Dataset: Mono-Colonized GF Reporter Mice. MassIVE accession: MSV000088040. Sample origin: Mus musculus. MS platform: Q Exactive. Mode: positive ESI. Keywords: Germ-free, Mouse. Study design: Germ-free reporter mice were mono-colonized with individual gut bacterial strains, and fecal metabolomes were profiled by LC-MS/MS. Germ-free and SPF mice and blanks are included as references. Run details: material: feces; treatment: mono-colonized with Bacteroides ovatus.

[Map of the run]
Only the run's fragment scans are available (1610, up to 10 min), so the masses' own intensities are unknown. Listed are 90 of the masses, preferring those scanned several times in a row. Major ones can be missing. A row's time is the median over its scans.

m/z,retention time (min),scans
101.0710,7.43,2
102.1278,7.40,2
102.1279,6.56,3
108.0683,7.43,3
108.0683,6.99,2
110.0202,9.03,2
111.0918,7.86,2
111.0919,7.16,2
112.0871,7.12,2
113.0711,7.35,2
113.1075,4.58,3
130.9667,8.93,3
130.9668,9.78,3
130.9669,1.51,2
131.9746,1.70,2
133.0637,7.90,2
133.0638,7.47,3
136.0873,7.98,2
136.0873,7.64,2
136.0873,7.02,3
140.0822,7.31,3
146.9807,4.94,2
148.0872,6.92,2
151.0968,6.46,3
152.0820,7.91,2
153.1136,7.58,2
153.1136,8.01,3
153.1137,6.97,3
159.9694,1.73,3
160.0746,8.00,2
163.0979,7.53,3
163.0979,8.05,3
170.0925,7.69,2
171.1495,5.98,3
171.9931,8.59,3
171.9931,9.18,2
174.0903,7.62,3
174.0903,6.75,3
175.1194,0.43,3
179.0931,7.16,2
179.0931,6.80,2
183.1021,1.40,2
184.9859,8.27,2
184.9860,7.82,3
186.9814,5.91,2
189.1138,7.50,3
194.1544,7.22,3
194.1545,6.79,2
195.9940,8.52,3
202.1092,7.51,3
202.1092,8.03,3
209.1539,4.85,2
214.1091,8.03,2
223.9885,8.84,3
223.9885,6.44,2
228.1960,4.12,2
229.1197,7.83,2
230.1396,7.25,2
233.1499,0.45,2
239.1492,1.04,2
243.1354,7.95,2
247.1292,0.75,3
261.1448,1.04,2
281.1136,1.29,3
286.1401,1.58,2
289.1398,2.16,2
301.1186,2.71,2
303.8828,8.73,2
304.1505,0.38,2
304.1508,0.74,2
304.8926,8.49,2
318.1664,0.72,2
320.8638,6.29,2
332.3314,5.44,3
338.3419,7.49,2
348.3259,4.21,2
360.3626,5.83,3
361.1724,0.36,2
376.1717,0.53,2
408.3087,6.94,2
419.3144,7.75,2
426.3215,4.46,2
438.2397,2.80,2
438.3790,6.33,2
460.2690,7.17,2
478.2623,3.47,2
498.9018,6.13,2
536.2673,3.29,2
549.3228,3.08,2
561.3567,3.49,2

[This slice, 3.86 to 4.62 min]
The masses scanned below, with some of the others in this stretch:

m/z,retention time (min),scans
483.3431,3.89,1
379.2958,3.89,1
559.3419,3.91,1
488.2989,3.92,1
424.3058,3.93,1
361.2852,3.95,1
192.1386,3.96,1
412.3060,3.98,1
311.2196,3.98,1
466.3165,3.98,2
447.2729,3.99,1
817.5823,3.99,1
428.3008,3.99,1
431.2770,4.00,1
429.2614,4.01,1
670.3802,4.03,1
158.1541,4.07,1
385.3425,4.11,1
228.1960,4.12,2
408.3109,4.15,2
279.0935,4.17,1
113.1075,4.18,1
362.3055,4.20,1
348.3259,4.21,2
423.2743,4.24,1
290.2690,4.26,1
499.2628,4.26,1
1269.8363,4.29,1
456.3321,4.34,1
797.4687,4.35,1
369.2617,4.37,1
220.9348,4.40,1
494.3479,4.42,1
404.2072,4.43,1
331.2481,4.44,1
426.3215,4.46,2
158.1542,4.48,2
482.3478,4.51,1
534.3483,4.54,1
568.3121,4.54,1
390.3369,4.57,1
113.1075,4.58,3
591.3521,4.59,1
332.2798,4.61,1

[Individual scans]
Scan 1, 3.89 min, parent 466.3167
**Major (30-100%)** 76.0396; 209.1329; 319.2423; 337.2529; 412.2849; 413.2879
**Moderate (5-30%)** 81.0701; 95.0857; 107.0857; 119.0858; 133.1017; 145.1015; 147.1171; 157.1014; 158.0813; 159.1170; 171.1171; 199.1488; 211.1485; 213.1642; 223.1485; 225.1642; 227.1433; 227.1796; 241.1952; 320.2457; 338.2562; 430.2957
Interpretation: [M+H]+, C26H43NO6, CC(CCC(=O)NCC(=O)O)C1CCC2C3C(O)CC4CC(O)CCC4(C)C3CC(O)C12C, glycocholic acid [level 2].
Fragment ions: 76.0396 C2H6NO2+ | 81.0701 C6H9+ | 95.0857 C7H11+ | 107.0857 C8H11+ | 119.0858 C9H11+ | 133.1017 C10H13+ | 145.1015 C11H13+ | 147.1171 C11H15+ | 157.1014 C12H13+ | 158.0813 C7H12NO3+ from *C(C)CCC(=O)NCC(=O)O | 159.1170 C12H15+ | 171.1171 C13H15+ | 199.1488 C15H19+ | 209.1329 C16H17+ | 211.1485 C16H19+ | 213.1642 C16H21+ | 223.1485 C17H19+ | 225.1642 C17H21+ | 227.1433 C16H19O+ | 227.1796 C17H23+ | 241.1952 C18H25+ | 319.2423 C24H31+ | 337.2529 C24H33O+ | 412.2849 C26H38NO3+ | 430.2957 C26H40NO4+

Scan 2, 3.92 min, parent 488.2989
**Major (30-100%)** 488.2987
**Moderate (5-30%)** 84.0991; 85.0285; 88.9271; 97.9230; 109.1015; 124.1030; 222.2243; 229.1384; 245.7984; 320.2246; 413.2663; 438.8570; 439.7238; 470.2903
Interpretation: Comes out with scan 1, and the two masses fit one molecule, C26H43NO6, as [M+H]+ there and [M+Na]+ here. [M+Na]+ of C26H43NO6; a weak lead is glycocholic acid, CC(CCC(=O)NCC(=O)O)C1CCC2C3C(O)CC4CC(O)CCC4(C)C3CC(O)C12C or something close to it.

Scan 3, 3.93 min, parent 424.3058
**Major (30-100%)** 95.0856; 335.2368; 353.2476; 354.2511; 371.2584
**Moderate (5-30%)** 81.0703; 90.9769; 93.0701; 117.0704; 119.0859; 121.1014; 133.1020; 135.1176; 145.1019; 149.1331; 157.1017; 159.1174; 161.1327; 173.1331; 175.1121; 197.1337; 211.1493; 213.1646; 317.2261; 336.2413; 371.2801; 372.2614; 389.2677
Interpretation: [M+NH4]+ of C24H38O5; probably CC(CCC(=O)O)C1CCC2C3C(=O)C(O)C4CC(O)CCC4(C)C3CCC12C or a near isomer. (p = 0.72).
Structure candidates for C24H38O5 [M+NH4]+, most likely first: CC(CCC(=O)O)C1CCC2C3C(=O)C(O)C4CC(O)CCC4(C)C3CCC12C (14%) | not listed (86%)
Fragment ions: 81.0703 C6H9+ | 93.0701 C7H9+ | 95.0856 C7H11+ | 117.0704 C9H9+ | 119.0859 C9H11+ | 121.1014 C9H13+ | 133.1020 C10H13+ | 135.1176 C10H15+ | 145.1019 C11H13+ | 149.1331 C11H17+ | 157.1017 C12H13+ | 159.1174 C12H15+ | 161.1327 C12H17+ | 173.1331 C13H17+ | 175.1121 C12H15O+ | 197.1337 C15H17+ | 211.1493 C16H19+ | 213.1646 C16H21+ | 335.2368 C24H31O+ | 353.2476 C24H33O2+ | 371.2584 C24H35O3+ | 371.2801 C21H39O5+ | 389.2677 C24H37O4+

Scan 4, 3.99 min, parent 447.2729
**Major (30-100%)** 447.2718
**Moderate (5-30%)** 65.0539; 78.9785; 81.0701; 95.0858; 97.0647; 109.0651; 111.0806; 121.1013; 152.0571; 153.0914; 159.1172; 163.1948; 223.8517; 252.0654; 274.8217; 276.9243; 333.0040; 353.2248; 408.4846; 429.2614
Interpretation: Best ion formula, uncertain: C24H40NaO6+. A better scan would help confirm this.

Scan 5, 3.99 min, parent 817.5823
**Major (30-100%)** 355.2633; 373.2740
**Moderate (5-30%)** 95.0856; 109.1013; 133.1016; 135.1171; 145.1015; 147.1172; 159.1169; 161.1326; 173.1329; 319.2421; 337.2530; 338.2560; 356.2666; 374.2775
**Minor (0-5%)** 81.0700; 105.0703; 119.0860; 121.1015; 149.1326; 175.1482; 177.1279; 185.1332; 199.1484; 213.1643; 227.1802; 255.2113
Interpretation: Ion formula C48H81O10+; adduct and structure open. (p = 1.00). Likely class: Steroids and steroid derivatives.
Fragment ions: 81.0700 C6H9+ | 95.0856 C7H11+ | 109.1013 C8H13+ | 121.1015 C9H13+ | 133.1016 C10H13+ | 135.1171 C10H15+ | 145.1015 C11H13+ | 147.1172 C11H15+ | 149.1326 C11H17+ | 159.1169 C12H15+ | 161.1326 C12H17+ | 173.1329 C13H17+ | 175.1482 C13H19+ | 177.1279 C12H17O+ | 199.1484 C15H19+ | 213.1643 C16H21+ | 319.2421 C24H31+ | 337.2530 C24H33O+ | 355.2633 C24H35O2+ | 373.2740 C24H37O3+

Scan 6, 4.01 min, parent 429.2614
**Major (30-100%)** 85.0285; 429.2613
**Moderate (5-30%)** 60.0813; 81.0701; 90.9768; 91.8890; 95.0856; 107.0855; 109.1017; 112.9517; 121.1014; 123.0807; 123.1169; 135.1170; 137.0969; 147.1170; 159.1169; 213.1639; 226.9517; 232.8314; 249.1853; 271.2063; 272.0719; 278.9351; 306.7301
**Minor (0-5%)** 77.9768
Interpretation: [M+Na]+ of C24H38O5; probably 7-Ketodeoxycholic acid, CC(CCC(=O)O)C1CCC2C3C(=O)CC4CC(O)CCC4(C)C3CC(O)C12C or a near isomer. (p = 0.78). Likely class: Steroids and steroid derivatives. This ion alone may not settle the call.
Fragment ions: 81.0701 C6H9+ | 85.0285 C4H5O2+ | 95.0856 C7H11+ | 107.0855 C8H11+ | 109.1017 C8H13+ | 121.1014 C9H13+ | 123.0807 C8H11O+ | 123.1169 C9H15+ | 135.1170 C10H15+ | 137.0969 C9H13O+ | 147.1170 C11H15+ | 159.1169 C12H15+ | 213.1639 C16H21+ | 249.1853 C16H25O2+ | 271.2063 C19H27O+ | 429.2613 C24H38NaO5+ (precursor)

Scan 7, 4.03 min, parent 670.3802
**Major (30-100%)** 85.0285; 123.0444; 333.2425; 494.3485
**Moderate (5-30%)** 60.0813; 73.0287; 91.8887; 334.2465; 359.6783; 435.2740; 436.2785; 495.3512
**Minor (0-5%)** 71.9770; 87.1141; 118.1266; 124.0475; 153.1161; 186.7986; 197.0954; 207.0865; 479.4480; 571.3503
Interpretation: Likely formula C34H55NO12 ([M+H]+, ion C34H56NO12+). (p = 0.90).
Structure candidates for C34H55NO12 [M+H]+, most likely first: C[N+](C)(C)CC(CC(=O)[O-])OC(=O)CCCCCCCCCCCCCCc1cc(O)cc(OC2OC(C(=O)O)C(O)C(O)C2O)c1 (in silico) (22%) | not listed (78%)
Fragment ions: 60.0813 C3H10N+ | 73.0287 C3H5O2+ | 85.0285 C4H5O2+ | 123.0444 C7H7O2+ | 207.0865 C8H15O6+ | 333.2425 C21H33O3+ | 435.2740 C25H39O6+ | 494.3485 C28H48NO6+ | 571.3503 C30H51O10+

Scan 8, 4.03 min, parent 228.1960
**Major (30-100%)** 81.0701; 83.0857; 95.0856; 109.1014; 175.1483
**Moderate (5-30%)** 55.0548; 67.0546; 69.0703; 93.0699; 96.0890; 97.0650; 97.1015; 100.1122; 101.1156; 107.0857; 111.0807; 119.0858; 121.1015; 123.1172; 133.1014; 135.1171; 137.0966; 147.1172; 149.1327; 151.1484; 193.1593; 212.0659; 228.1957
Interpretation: Ion formula C13H26NO2+; adduct and structure open. (p = 1.00).
Fragment ions: 55.0548 C4H7+ | 67.0546 C5H7+ | 69.0703 C5H9+ | 81.0701 C6H9+ | 83.0857 C6H11+ | 93.0699 C7H9+ | 95.0856 C7H11+ | 97.0650 C6H9O+ | 97.1015 C7H13+ | 100.1122 C6H14N+ | 107.0857 C8H11+ | 109.1014 C8H13+ | 111.0807 C7H11O+ | 119.0858 C9H11+ | 121.1015 C9H13+ | 123.1172 C9H15+ | 133.1014 C10H13+ | 135.1171 C10H15+ | 147.1172 C11H15+ | 149.1327 C11H17+ | 151.1484 C11H19+ | 175.1483 C13H19+ | 193.1593 C13H21O+ | 228.1957 C13H26NO2+ (precursor)

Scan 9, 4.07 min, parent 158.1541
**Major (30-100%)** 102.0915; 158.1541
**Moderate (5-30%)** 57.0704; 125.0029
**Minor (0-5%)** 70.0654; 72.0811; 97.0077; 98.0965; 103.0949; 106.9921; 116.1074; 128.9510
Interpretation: Ion formula C9H20NO+; adduct and structure open. (p = 1.00).
Fragment ions: 57.0704 C4H9+ | 72.0811 C4H10N+ | 98.0965 C6H12N+ | 102.0915 C5H12NO+ | 158.1541 C9H20NO+ (precursor)

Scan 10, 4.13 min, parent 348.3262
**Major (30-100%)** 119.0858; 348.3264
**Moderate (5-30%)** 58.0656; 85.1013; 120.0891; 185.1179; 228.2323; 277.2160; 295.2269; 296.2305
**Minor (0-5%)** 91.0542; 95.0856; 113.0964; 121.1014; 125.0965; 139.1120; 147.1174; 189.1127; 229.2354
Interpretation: Likely formula C23H42NO ([M]+, ion C23H42NO+). (p = 0.80).
Structure candidates for C23H42NO [M]+, most likely first: CCc1ccc(C[N+](C)(C)CCCCCCCCCCCCO)cc1 (in silico) (17%) | not listed (83%)
Fragment ions: 58.0656 C3H8N+ | 85.1013 C6H13+ | 91.0542 C7H7+ | 113.0964 C7H13O+ | 119.0858 C9H11+ | 121.1014 C9H13+ | 228.2323 C14H30NO+ | 348.3264 C23H42NO+ (precursor)

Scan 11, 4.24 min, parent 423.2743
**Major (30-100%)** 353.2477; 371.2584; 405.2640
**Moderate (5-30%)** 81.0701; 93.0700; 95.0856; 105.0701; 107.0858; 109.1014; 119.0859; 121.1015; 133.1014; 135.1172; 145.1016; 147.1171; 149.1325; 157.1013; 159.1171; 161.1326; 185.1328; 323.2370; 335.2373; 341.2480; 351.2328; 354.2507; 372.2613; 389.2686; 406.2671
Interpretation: Likely formula C24H38O6 ([M+H]+, ion C24H39O6+). (p = 0.91).
Fragment ions: 81.0701 C6H9+ | 93.0700 C7H9+ | 95.0856 C7H11+ | 105.0701 C8H9+ | 107.0858 C8H11+ | 109.1014 C8H13+ | 119.0859 C9H11+ | 121.1015 C9H13+ | 133.1014 C10H13+ | 135.1172 C10H15+ | 145.1016 C11H13+ | 147.1171 C11H15+ | 149.1325 C11H17+ | 157.1013 C12H13+ | 159.1171 C12H15+ | 161.1326 C12H17+ | 185.1328 C14H17+ | 323.2370 C23H31O+ | 341.2480 C23H33O2+ | 351.2328 C24H31O2+ | 405.2640 C24H37O5+

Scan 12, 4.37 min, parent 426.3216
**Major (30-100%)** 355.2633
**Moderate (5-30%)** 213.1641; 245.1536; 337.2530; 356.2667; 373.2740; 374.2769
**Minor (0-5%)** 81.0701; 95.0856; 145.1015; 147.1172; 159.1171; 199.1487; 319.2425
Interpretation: C24H40O5, seen as [M+NH4]+. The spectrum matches cholic acid, CC(CCC(=O)O)C1CCC2C3C(O)CC4CC(O)CCC4(C)C3CC(O)C12C (MSI level 2).
Fragment ions: 81.0701 C6H9+ | 95.0856 C7H11+ | 145.1015 C11H13+ | 147.1172 C11H15+ | 159.1171 C12H15+ | 199.1487 C15H19+ | 213.1641 C16H21+ | 337.2530 C24H33O+ | 355.2633 C24H35O2+ | 373.2740 C24H37O3+

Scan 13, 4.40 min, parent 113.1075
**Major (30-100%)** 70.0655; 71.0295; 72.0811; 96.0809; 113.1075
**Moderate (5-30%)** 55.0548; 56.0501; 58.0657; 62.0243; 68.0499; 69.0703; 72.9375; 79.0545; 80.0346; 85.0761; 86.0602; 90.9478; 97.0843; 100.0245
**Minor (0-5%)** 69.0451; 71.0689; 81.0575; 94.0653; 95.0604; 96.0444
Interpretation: Ion formula C6H13N2+; adduct and structure open. (p = 1.00).
Fragment ions: 55.0548 C4H7+ | 56.0501 C3H6N+ | 58.0657 C3H8N+ | 68.0499 C4H6N+ | 69.0451 C3H5N2+ | 69.0703 C5H9+ | 70.0655 C4H8N+ | 72.0811 C4H10N+ | 85.0761 C4H9N2+ | 96.0809 C6H10N+ | 113.1075 C6H13N2+ (precursor)

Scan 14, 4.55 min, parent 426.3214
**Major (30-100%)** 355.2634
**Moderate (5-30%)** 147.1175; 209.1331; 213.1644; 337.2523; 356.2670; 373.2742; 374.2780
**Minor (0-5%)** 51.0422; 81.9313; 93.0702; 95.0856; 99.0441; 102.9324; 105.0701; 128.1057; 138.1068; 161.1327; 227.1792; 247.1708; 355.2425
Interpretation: [M+NH4]+ of C24H40O5. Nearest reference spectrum cholic acid, C12(C)CCC(O)CC1CC(O)C1C2CC(O)C2(C)C(C(C)CCC(=O)O)CCC12; the fit is partial, so an isomer is as likely.
Fragment ions: 147.1175 C11H15+ | 161.1327 C12H17+ | 213.1644 C16H21+ | 227.1792 C17H23+ | 337.2523 C24H33O+ | 355.2634 C24H35O2+ | 373.2742 C24H37O3+

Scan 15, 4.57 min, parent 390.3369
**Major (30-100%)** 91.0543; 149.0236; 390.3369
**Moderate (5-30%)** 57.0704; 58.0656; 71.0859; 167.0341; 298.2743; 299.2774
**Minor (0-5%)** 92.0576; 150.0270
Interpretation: Likely formula C25H44NO2 ([M]+, ion C25H44NO2+). (p = 0.93). Likely class: Benzene and substituted derivatives.
Structure candidates for C25H44NO2 [M]+, most likely first: C[N+](C)(CCCCCCCCCCCCCCCC(=O)O)Cc1ccccc1 (in silico) (17%) | COC(=O)CCCCCCCCCCCCCC[N+](C)(C)Cc1ccccc1 (in silico) (4%) | not listed (79%)
Fragment ions: 57.0704 C4H9+ | 58.0656 C3H8N+ | 71.0859 C5H11+ | 91.0543 C7H7+ | 298.2743 C18H36NO2+ | 390.3369 C25H44NO2+ (precursor)

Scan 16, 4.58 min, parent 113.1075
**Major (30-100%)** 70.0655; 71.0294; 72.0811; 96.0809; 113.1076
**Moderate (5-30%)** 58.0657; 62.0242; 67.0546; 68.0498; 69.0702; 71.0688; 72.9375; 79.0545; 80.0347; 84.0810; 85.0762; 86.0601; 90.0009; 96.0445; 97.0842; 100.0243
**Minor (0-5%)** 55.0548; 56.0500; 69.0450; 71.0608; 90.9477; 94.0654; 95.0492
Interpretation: Ion formula C6H13N2+; adduct and structure open. (p = 1.00).
Fragment ions: 58.0657 C3H8N+ | 67.0546 C5H7+ | 68.0498 C4H6N+ | 69.0702 C5H9+ | 70.0655 C4H8N+ | 71.0608 C3H7N2+ | 72.0811 C4H10N+ | 84.0810 C5H10N+ | 85.0762 C4H9N2+ | 96.0809 C6H10N+ | 113.1076 C6H13N2+ (precursor)

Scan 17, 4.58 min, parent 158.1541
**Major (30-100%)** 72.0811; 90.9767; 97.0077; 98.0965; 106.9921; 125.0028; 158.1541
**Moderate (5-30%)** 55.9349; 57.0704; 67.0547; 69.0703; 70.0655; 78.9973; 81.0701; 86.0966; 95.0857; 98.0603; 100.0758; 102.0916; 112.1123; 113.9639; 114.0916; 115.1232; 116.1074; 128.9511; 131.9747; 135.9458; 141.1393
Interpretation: Best ion formula, uncertain: C9H20NO+. Much of the strong signal is not assigned to this ion.

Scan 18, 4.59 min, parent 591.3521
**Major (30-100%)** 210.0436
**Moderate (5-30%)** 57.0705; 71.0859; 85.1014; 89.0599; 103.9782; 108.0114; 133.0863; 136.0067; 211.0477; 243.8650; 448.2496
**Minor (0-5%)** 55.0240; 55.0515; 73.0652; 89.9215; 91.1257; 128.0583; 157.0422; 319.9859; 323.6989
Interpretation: Likely formula C25H51NO11S ([M+NH4]+, ion C25H55N2O11S+). (p = 0.78).
Structure candidates for C25H51NO11S [M+NH4]+, most likely first: CCCCCCCCCOCCOCCOCCOCCOCCOCCOCC(=O)NCCS(=O)(=O)O (in silico) (20%) | not listed (80%)
Fragment ions: 57.0705 C4H9+ | 71.0859 C5H11+ | 73.0652 C4H9O+ | 85.1014 C6H13+ | 89.0599 C4H9O2+ | 108.0114 C2H6NO2S+ | 133.0863 C6H13O3+ | 136.0067 C3H6NO3S+ | 210.0436 C6H12NO5S+

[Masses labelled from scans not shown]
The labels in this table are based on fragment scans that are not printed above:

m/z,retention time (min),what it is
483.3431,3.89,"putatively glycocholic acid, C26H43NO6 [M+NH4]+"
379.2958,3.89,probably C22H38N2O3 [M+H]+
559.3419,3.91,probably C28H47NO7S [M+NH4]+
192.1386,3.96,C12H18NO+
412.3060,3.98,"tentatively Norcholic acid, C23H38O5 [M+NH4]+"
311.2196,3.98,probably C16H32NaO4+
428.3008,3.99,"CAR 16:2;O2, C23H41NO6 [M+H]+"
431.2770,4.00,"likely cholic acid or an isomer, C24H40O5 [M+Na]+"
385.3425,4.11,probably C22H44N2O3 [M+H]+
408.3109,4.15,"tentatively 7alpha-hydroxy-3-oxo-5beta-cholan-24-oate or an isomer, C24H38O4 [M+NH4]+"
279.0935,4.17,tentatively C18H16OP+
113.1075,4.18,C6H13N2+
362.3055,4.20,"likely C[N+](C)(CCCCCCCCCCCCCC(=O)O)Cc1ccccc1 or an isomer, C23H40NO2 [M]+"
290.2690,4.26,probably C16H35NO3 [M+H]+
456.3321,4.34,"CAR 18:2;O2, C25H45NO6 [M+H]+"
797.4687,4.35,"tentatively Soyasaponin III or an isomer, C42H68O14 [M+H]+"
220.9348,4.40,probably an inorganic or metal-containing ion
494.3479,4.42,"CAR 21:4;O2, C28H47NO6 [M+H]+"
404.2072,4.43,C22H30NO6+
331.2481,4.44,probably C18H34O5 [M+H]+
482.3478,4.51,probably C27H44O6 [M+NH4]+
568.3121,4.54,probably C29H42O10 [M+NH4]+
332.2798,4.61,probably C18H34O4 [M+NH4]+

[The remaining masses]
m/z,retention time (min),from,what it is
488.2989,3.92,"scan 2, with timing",probably [M+Na]+ of the molecule that gives 466.3165 (putatively glycocholic acid)
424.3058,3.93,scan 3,"likely CC(CCC(=O)O)C1CCC2C3C(=O)C(O)C4CC(O)CCC4(C)C3CCC12C or an isomer, C24H38O5 [M+NH4]+"
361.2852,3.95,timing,probably [M+H-H2O]+ of the molecule that gives 379.2958 (C22H38N2O3)
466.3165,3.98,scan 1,"putatively glycocholic acid, C26H43NO6 [M+H]+"
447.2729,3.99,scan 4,tentatively C24H40NaO6+
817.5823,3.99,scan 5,C48H81O10+
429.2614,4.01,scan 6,"likely 7-Ketodeoxycholic acid or an isomer, C24H38O5 [M+Na]+"
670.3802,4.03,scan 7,probably C34H55NO12 [M+H]+
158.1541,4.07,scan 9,C9H20NO+
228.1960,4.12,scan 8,C13H26NO2+
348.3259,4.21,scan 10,probably C23H42NO [M]+
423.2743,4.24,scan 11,probably C24H38O6 [M+H]+
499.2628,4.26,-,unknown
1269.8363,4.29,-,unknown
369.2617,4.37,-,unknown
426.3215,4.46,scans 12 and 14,"putatively cholic acid, C24H40O5 [M+NH4]+"
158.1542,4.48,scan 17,tentatively C9H20NO+ (the spectrum may be mixed)
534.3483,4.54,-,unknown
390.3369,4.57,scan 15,probably C25H44NO2 [M]+
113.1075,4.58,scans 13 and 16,C6H13N2+
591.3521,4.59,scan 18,probably C25H51NO11S [M+NH4]+

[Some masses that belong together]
- At 3.89 min, 2 masses probably come from one molecule, C22H38N2O3: 379.2958 [M+H]+ and 361.2852 [M+H-H2O]+.
- At 3.98 min, 2 masses probably come from one molecule, putatively glycocholic acid (C26H43NO6): 466.3165 [M+H]+ and 488.2989 [M+Na]+.